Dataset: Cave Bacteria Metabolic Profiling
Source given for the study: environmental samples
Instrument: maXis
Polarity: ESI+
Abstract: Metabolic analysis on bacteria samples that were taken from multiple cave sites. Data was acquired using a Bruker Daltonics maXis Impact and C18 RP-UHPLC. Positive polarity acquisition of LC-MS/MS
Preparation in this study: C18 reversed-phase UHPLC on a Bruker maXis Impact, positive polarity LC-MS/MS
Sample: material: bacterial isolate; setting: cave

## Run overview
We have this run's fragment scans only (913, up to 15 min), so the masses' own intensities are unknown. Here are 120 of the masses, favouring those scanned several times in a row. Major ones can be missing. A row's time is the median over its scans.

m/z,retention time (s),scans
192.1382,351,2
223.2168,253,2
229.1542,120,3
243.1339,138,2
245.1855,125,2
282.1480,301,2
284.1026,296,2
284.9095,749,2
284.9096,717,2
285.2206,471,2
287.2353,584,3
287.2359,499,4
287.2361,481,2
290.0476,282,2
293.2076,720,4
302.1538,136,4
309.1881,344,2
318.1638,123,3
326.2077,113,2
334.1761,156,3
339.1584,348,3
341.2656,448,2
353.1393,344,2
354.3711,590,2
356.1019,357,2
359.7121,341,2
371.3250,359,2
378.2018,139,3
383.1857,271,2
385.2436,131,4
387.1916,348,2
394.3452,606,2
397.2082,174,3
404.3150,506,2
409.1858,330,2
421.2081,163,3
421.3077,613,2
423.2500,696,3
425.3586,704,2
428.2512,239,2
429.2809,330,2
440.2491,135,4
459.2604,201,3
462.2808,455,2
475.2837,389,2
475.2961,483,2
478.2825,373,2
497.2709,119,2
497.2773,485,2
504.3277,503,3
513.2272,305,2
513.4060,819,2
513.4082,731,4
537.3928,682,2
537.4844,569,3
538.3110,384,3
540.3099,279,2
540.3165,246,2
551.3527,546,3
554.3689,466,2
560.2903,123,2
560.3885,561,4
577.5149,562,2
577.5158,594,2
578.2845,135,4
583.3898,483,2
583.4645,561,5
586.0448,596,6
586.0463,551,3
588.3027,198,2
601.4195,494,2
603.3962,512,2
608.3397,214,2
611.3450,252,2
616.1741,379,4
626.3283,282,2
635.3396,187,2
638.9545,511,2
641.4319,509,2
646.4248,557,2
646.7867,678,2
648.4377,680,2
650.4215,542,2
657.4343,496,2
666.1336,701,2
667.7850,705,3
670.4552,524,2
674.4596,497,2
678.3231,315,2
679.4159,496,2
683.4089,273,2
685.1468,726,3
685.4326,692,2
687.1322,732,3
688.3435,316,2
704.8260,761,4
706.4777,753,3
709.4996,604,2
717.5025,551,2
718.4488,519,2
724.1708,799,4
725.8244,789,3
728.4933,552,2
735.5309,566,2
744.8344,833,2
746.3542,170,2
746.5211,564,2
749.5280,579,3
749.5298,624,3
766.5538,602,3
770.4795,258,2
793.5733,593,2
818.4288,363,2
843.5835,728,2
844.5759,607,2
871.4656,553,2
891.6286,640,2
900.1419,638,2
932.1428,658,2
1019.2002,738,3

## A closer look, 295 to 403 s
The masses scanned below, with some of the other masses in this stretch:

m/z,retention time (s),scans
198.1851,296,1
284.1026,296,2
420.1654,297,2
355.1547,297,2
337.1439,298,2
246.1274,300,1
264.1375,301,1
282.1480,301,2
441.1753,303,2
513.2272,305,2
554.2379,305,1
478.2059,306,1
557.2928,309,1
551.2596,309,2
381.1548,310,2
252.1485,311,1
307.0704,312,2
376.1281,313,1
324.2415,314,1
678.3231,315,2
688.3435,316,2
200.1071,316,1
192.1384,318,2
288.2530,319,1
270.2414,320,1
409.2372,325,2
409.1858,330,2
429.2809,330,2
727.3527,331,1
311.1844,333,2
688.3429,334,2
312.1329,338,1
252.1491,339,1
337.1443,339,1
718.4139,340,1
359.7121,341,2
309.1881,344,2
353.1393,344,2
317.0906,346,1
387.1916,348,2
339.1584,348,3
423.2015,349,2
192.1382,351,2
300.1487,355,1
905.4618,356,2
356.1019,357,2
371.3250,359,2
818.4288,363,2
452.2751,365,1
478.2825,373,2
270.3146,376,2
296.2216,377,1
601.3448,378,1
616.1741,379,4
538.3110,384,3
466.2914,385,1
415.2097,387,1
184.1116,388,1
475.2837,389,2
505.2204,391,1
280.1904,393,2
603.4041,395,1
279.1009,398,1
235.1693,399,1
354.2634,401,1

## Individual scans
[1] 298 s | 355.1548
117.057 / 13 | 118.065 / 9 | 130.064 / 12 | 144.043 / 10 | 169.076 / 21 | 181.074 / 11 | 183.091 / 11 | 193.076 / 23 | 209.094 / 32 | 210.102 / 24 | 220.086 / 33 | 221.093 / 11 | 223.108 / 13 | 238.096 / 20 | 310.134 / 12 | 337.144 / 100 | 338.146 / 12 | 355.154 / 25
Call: C22H19N4O+; most likely C22H18N4O as [M+H]+. No structure assigned.

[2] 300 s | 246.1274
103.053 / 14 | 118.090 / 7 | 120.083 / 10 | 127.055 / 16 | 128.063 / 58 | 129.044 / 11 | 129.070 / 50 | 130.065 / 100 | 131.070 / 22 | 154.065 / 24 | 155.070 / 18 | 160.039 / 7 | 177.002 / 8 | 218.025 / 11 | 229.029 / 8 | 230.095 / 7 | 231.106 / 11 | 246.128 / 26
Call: Tentative composition C18H16N+.

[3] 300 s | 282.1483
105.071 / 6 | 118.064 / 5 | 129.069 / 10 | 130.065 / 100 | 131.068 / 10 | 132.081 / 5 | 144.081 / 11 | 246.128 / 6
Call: C18H20NO2+; most likely C18H19NO2 as [M+H]+. No structure assigned.
Structure candidates for C18H19NO2 [M+H]+, most likely first:
1-(1H-indol-3-yl)-4-phenylbutane-2,3-diol, OC(Cc1ccccc1)C(O)Cc1c[nH]c2ccccc12 (in silico) 0.19
none of these 0.81

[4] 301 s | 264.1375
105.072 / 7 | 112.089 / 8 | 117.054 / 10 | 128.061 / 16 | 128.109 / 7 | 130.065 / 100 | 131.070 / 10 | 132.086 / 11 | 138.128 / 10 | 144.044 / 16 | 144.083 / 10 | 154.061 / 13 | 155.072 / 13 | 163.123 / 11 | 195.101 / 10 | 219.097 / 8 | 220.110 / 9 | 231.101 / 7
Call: Tentative composition C18H18NO+. Another ion of the same compound would help confirm this.

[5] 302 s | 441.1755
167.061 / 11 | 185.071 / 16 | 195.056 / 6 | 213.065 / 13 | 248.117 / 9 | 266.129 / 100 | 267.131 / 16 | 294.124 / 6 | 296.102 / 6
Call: C22H25N4O6+; most likely C22H24N4O6 as [M+H]+. No structure assigned. Likely class: Carboxylic acids and derivatives.
Structure candidates for C22H24N4O6 [M+H]+, most likely first:
CC(C)C(NC(=O)c1cc2c(cn1)[nH]c1ccccc12)C(=O)NC(CCC(=O)O)C(=O)O (in silico) 0.22
none of these 0.78

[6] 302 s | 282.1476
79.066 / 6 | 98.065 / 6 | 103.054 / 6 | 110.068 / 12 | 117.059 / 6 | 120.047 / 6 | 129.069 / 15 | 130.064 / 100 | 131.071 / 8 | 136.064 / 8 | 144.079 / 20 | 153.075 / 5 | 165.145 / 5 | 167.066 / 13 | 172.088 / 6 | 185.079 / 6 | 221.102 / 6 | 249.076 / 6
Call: C18H20NO2+; most likely C18H19NO2 as [M+H]+. No structure assigned. This scan alone may not settle the call.
Structure candidates for C18H19NO2 [M+H]+, most likely first:
1-(1H-indol-3-yl)-4-phenylbutane-2,3-diol, OC(Cc1ccccc1)C(O)Cc1c[nH]c2ccccc12 (in silico) 0.17
none of these 0.83

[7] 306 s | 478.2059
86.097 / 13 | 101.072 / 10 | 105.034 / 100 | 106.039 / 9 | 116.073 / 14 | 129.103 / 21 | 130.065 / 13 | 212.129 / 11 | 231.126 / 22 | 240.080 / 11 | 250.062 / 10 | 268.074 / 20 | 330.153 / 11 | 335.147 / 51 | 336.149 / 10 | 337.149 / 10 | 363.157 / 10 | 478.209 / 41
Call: Low-mass fragments fit 101.072 C4H9N2O+, 86.097 C5H12N+.

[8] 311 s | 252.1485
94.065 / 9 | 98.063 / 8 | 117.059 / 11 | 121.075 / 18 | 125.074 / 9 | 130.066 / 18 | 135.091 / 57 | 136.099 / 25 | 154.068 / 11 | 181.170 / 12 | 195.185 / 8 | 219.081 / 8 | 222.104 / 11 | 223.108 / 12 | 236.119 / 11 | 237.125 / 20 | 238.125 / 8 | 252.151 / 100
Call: Formula candidates: C16H18N3+ 0.63. The first would be C16H17N3 as [M+H]+.

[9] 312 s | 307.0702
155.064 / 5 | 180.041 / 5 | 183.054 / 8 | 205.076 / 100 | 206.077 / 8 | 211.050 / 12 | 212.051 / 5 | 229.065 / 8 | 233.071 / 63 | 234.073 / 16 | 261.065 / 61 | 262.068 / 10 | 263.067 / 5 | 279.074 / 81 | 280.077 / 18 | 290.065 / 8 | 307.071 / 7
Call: C17H11N2O4+; most likely C17H10N2O4 as [M+H]+. No structure assigned.
Structure candidates for C17H10N2O4 [M+H]+, most likely first:
O=C(O)c1cc2c([nH]c3ccccc32)c(C(=O)c2ccco2)n1 (in silico) 0.14
O=Cc1ccc(-c2nc(C(=O)O)cc3c2[nH]c2ccccc23)o1 (in silico) 0.03
none of these 0.83

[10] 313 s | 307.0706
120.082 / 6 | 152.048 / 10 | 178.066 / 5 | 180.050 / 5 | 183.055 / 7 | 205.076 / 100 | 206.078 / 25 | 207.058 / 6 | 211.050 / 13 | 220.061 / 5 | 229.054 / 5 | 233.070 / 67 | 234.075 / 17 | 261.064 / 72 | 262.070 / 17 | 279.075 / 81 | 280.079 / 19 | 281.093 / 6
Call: C17H11N2O4+; most likely C17H10N2O4 as [M+H]+. No structure assigned. Likely class: Harmala alkaloids.
Structure candidates for C17H10N2O4 [M+H]+, most likely first:
O=C(O)c1cc2c([nH]c3ccccc32)c(C(=O)c2ccco2)n1 (in silico) 0.14
O=Cc1ccc(-c2nc(C(=O)O)cc3c2[nH]c2ccccc23)o1 (in silico) 0.03
none of these 0.83

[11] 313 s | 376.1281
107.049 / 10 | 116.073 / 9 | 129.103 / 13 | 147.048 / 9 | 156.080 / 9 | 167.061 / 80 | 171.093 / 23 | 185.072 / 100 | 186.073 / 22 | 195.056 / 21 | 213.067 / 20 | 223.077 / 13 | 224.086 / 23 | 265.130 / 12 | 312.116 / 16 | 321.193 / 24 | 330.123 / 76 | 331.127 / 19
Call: C21H18N3O4+; most likely C21H17N3O4 as [M+H]+. No structure assigned.
Structure candidates for C21H17N3O4 [M+H]+, most likely first:
O=C(NC(Cc1ccc(O)cc1)C(=O)O)c1cc2c(cn1)[nH]c1ccccc12 0.17
O=C(NC(Cc1ccc(O)cc1)C(=O)O)c1nccc2c1[nH]c1ccccc12 (in silico) 0.16
none of these 0.67

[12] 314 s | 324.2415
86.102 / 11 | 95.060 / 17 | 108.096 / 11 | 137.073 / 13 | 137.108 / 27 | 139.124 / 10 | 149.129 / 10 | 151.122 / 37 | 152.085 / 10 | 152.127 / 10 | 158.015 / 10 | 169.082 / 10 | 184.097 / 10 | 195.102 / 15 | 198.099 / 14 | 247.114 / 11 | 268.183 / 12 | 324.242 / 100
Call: Low-mass fragments fit 139.124 C8H15N2+.

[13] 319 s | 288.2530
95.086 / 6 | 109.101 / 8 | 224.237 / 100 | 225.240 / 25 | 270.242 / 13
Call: C16H34NO3+; most likely C16H33NO3 as [M+H]+. No structure assigned.
Structure candidates for C16H33NO3 [M+H]+, most likely first:
CCCCCCCCCCCCCC(O)C(N)C(=O)O (in silico) 0.08
NC(CCCCCCCCCCCCCCO)C(=O)O (in silico) 0.05
none of these 0.87

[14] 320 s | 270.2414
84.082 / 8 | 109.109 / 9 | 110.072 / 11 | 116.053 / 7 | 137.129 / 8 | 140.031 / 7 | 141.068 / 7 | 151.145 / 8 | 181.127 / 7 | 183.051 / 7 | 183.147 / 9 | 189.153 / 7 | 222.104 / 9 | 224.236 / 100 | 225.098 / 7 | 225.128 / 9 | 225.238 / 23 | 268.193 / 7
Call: Elutes with scan 13, and the two masses fit one molecule, C16H33NO3, as [M+H]+ there and [M+H-H2O]+ here. That would make the ion C16H32NO2+.

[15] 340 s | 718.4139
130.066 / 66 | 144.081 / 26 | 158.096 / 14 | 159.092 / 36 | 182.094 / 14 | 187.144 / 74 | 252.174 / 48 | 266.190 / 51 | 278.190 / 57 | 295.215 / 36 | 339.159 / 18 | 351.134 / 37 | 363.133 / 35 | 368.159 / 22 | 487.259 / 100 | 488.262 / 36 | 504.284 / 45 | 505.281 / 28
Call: Unassigned.

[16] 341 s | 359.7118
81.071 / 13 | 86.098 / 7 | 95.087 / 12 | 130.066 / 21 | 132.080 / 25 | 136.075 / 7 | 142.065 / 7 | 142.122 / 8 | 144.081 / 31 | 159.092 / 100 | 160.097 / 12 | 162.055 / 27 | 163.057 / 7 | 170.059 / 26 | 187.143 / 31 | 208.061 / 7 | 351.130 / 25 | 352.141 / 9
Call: Low-mass fragments fit 95.087 C7H11+, 86.098 C5H12N+, 81.071 C6H9+.

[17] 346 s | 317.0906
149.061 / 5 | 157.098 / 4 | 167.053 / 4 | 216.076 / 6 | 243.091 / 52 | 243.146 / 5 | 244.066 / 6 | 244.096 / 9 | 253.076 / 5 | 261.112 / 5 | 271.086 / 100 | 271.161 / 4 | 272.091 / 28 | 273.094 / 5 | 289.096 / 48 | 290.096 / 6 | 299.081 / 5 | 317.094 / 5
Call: C19H13N2O3+; most likely C19H12N2O3 as [M+H]+. No structure assigned.
Structure candidates for C19H12N2O3 [M+H]+, most likely first:
1-benzoyl-9H-pyrido[3,4-b]indole-3-carboxylic acid, O=C(O)c1cc2c([nH]c3ccccc32)c(C(=O)c2ccccc2)n1 0.16
none of these 0.84

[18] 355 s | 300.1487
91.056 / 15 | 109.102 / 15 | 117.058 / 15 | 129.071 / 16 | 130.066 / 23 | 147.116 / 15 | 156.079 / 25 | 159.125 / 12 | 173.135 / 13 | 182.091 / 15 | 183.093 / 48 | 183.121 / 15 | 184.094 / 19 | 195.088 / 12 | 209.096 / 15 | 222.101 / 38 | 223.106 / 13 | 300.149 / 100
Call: Precursor loses C6H6 to 222.101. Composition C20H18N3+; not identified further. This scan alone may not settle the call.

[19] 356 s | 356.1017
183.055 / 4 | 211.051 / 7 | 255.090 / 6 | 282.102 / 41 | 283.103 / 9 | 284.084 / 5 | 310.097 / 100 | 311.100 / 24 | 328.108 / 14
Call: C21H14N3O3+; most likely C21H13N3O3 as [M+H]+. No structure assigned.
Structure candidates for C21H13N3O3 [M+H]+, most likely first:
Pityriacitrin B, O=C(O)c1cc2c([nH]c3ccccc32)c(C(=O)c2c[nH]c3ccccc23)n1 0.43
O=C(O)c1cc2c([nH]c3ccccc32)c(=O)c(-c2c[nH]c3ccccc23)n1 0.10
none of these 0.47

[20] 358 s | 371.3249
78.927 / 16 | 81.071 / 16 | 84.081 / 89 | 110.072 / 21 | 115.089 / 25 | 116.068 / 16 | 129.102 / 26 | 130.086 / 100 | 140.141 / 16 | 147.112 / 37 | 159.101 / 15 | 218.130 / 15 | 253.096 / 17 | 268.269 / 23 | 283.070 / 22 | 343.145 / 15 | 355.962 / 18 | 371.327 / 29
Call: Tentative composition C21H43N2O3+.

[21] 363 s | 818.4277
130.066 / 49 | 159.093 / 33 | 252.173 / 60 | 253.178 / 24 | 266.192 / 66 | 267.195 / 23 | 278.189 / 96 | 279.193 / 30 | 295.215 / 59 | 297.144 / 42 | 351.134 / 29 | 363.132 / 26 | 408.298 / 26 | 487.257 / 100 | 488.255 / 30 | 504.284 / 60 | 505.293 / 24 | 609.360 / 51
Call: Not annotated.

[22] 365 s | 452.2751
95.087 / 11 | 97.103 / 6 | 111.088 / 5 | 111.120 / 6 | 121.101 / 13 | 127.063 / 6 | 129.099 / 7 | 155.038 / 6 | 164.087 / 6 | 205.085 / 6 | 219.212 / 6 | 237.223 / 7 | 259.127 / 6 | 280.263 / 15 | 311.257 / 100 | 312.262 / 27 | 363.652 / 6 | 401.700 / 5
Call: Fragments are those of a lysophosphatidylethanolamine. Mass fits LPE 16:1, C21H42NO7P, as [M+H]+.

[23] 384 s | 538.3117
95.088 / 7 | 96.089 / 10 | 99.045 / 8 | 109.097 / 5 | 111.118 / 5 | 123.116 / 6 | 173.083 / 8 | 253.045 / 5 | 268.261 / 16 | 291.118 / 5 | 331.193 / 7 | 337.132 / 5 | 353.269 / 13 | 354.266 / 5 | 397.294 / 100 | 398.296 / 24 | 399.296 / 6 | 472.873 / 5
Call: Precursor loses C2H8NO4P to 397.294. Tentatively the lipid PE 20:1;O (C25H48NO9P, [M+H]+).

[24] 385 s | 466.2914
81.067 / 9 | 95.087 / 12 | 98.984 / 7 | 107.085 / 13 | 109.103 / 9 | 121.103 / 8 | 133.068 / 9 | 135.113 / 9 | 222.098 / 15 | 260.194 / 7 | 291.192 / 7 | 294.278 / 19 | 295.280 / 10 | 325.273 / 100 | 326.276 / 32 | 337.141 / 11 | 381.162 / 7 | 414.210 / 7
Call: Level 3: LPE 17:1 | C22H44NO7P | [M+H]+.

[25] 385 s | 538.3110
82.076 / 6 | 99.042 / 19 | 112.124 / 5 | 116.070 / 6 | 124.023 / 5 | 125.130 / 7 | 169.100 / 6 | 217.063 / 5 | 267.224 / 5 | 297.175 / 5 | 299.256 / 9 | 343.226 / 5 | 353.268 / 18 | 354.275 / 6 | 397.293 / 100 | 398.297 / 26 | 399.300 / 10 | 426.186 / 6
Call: Precursor loses C2H8NO4P to 397.293. Tentative composition C25H49NO9P+.

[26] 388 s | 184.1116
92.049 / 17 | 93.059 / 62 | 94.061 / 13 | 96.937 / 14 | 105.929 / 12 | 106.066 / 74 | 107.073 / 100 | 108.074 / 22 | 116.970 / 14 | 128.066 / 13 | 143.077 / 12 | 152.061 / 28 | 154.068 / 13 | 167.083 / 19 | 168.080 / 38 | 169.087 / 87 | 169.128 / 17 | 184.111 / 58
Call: C13H14N+; most likely C13H13N as [M+H]+. No structure assigned.
Structure candidates, most likely first:
3-Methyl-N-phenylaniline, Cc1cccc(Nc2ccccc2)c1 as [M+H]+ 0.34
4-methyl-N-phenylaniline, Cc1ccc(Nc2ccccc2)cc1 as [M+H]+ 0.18
1-methyl-3-(3-methylphenyl)pyridin-1-ium, Cc1cccc(-c2ccc[n+](C)c2)c1 as [M]+ 0.08
none of these 0.40

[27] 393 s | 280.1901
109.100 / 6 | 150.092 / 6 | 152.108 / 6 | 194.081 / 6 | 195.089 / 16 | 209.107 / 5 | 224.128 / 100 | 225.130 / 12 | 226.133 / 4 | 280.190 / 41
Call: C16H26NO3+; most likely C16H25NO3 as [M+H]+. No structure assigned.

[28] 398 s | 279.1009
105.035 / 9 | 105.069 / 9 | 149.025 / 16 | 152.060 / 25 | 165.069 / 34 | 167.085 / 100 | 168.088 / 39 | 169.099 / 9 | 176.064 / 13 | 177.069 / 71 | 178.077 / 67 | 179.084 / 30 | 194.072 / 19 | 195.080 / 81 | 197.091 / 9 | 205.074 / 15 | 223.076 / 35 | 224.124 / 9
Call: Composition C18H15O3+; not identified further.
Structure candidates for C18H14O3 [M+H]+, most likely first:
2-ethoxy-3-phenylnaphthalene-1,4-dione, CCOC1=C(c2ccccc2)C(=O)c2ccccc2C1=O 0.29
none of these 0.71

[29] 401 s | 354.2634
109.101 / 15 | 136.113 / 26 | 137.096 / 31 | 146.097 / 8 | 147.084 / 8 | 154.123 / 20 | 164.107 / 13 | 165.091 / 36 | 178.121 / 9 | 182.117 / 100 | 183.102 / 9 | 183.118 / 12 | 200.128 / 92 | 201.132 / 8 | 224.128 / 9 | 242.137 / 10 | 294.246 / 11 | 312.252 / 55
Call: Composition C20H36NO4+; not identified further.

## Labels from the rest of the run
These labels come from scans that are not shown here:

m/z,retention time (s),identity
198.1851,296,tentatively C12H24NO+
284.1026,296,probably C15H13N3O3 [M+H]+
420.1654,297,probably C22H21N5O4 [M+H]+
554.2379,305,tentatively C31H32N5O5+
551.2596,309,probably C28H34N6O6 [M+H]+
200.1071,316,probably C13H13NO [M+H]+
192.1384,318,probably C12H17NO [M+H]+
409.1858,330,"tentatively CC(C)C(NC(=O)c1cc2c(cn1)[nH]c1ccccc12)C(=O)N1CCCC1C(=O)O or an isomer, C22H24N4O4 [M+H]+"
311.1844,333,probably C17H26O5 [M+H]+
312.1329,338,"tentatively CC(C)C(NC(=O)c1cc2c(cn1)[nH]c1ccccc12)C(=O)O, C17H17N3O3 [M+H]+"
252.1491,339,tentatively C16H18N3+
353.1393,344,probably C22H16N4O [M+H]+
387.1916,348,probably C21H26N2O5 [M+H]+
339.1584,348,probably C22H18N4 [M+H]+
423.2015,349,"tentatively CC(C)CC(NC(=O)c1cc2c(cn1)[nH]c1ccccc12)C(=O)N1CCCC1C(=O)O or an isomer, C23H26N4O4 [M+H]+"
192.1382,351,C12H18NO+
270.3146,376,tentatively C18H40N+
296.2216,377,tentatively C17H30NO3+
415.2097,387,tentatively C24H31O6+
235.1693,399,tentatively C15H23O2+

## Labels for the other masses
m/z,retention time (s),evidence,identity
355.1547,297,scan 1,probably C22H18N4O [M+H]+
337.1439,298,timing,probably [M+H-H2O]+ of the molecule that gives 355.1547 (C22H18N4O)
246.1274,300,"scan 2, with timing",probably [M+H-2H2O]+ of the molecule that gives 282.1480 (C18H19NO2)
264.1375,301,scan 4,tentatively C18H18NO+
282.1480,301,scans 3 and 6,probably C18H19NO2 [M+H]+
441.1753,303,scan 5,probably C22H24N4O6 [M+H]+
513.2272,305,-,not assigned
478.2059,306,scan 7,not assigned
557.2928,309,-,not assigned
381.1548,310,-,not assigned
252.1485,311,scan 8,not assigned
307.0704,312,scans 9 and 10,probably C17H10N2O4 [M+H]+
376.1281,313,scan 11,probably C21H17N3O4 [M+H]+
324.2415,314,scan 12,not assigned
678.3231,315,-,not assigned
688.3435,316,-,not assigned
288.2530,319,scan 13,probably C16H33NO3 [M+H]+
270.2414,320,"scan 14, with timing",probably [M+H-H2O]+ of the molecule that gives 288.2530 (C16H33NO3)
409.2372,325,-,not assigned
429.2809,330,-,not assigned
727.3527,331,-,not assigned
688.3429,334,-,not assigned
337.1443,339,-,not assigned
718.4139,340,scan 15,not assigned
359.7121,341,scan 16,not assigned
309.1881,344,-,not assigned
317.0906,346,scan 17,probably C19H12N2O3 [M+H]+
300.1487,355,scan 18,probably C20H18N3+
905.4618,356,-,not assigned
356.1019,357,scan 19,probably C21H13N3O3 [M+H]+
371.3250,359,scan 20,tentatively C21H43N2O3+
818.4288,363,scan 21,not assigned
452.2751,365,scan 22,"LPE 16:1, C21H42NO7P [M+H]+"
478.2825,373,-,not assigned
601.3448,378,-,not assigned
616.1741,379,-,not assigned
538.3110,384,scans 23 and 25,"tentatively PE 20:1;O, C25H48NO9P [M+H]+"
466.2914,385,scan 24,"LPE 17:1, C22H44NO7P [M+H]+"
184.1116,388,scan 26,probably C13H13N [M+H]+
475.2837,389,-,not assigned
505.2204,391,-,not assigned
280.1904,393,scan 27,probably C16H25NO3 [M+H]+
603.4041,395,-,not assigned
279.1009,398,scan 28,C18H15O3+
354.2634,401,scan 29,C20H36NO4+

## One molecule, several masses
- At 297 s, 2 masses probably come from one molecule, C22H18N4O: 355.1547 [M+H]+ and 337.1439 [M+H-H2O]+.
- At 301 s, 2 masses probably come from one molecule, C18H19NO2: 282.1480 [M+H]+ and 246.1274 [M+H-2H2O]+.
- At 319 s, 2 masses probably come from one molecule, C16H33NO3: 288.2530 [M+H]+ and 270.2414 [M+H-H2O]+.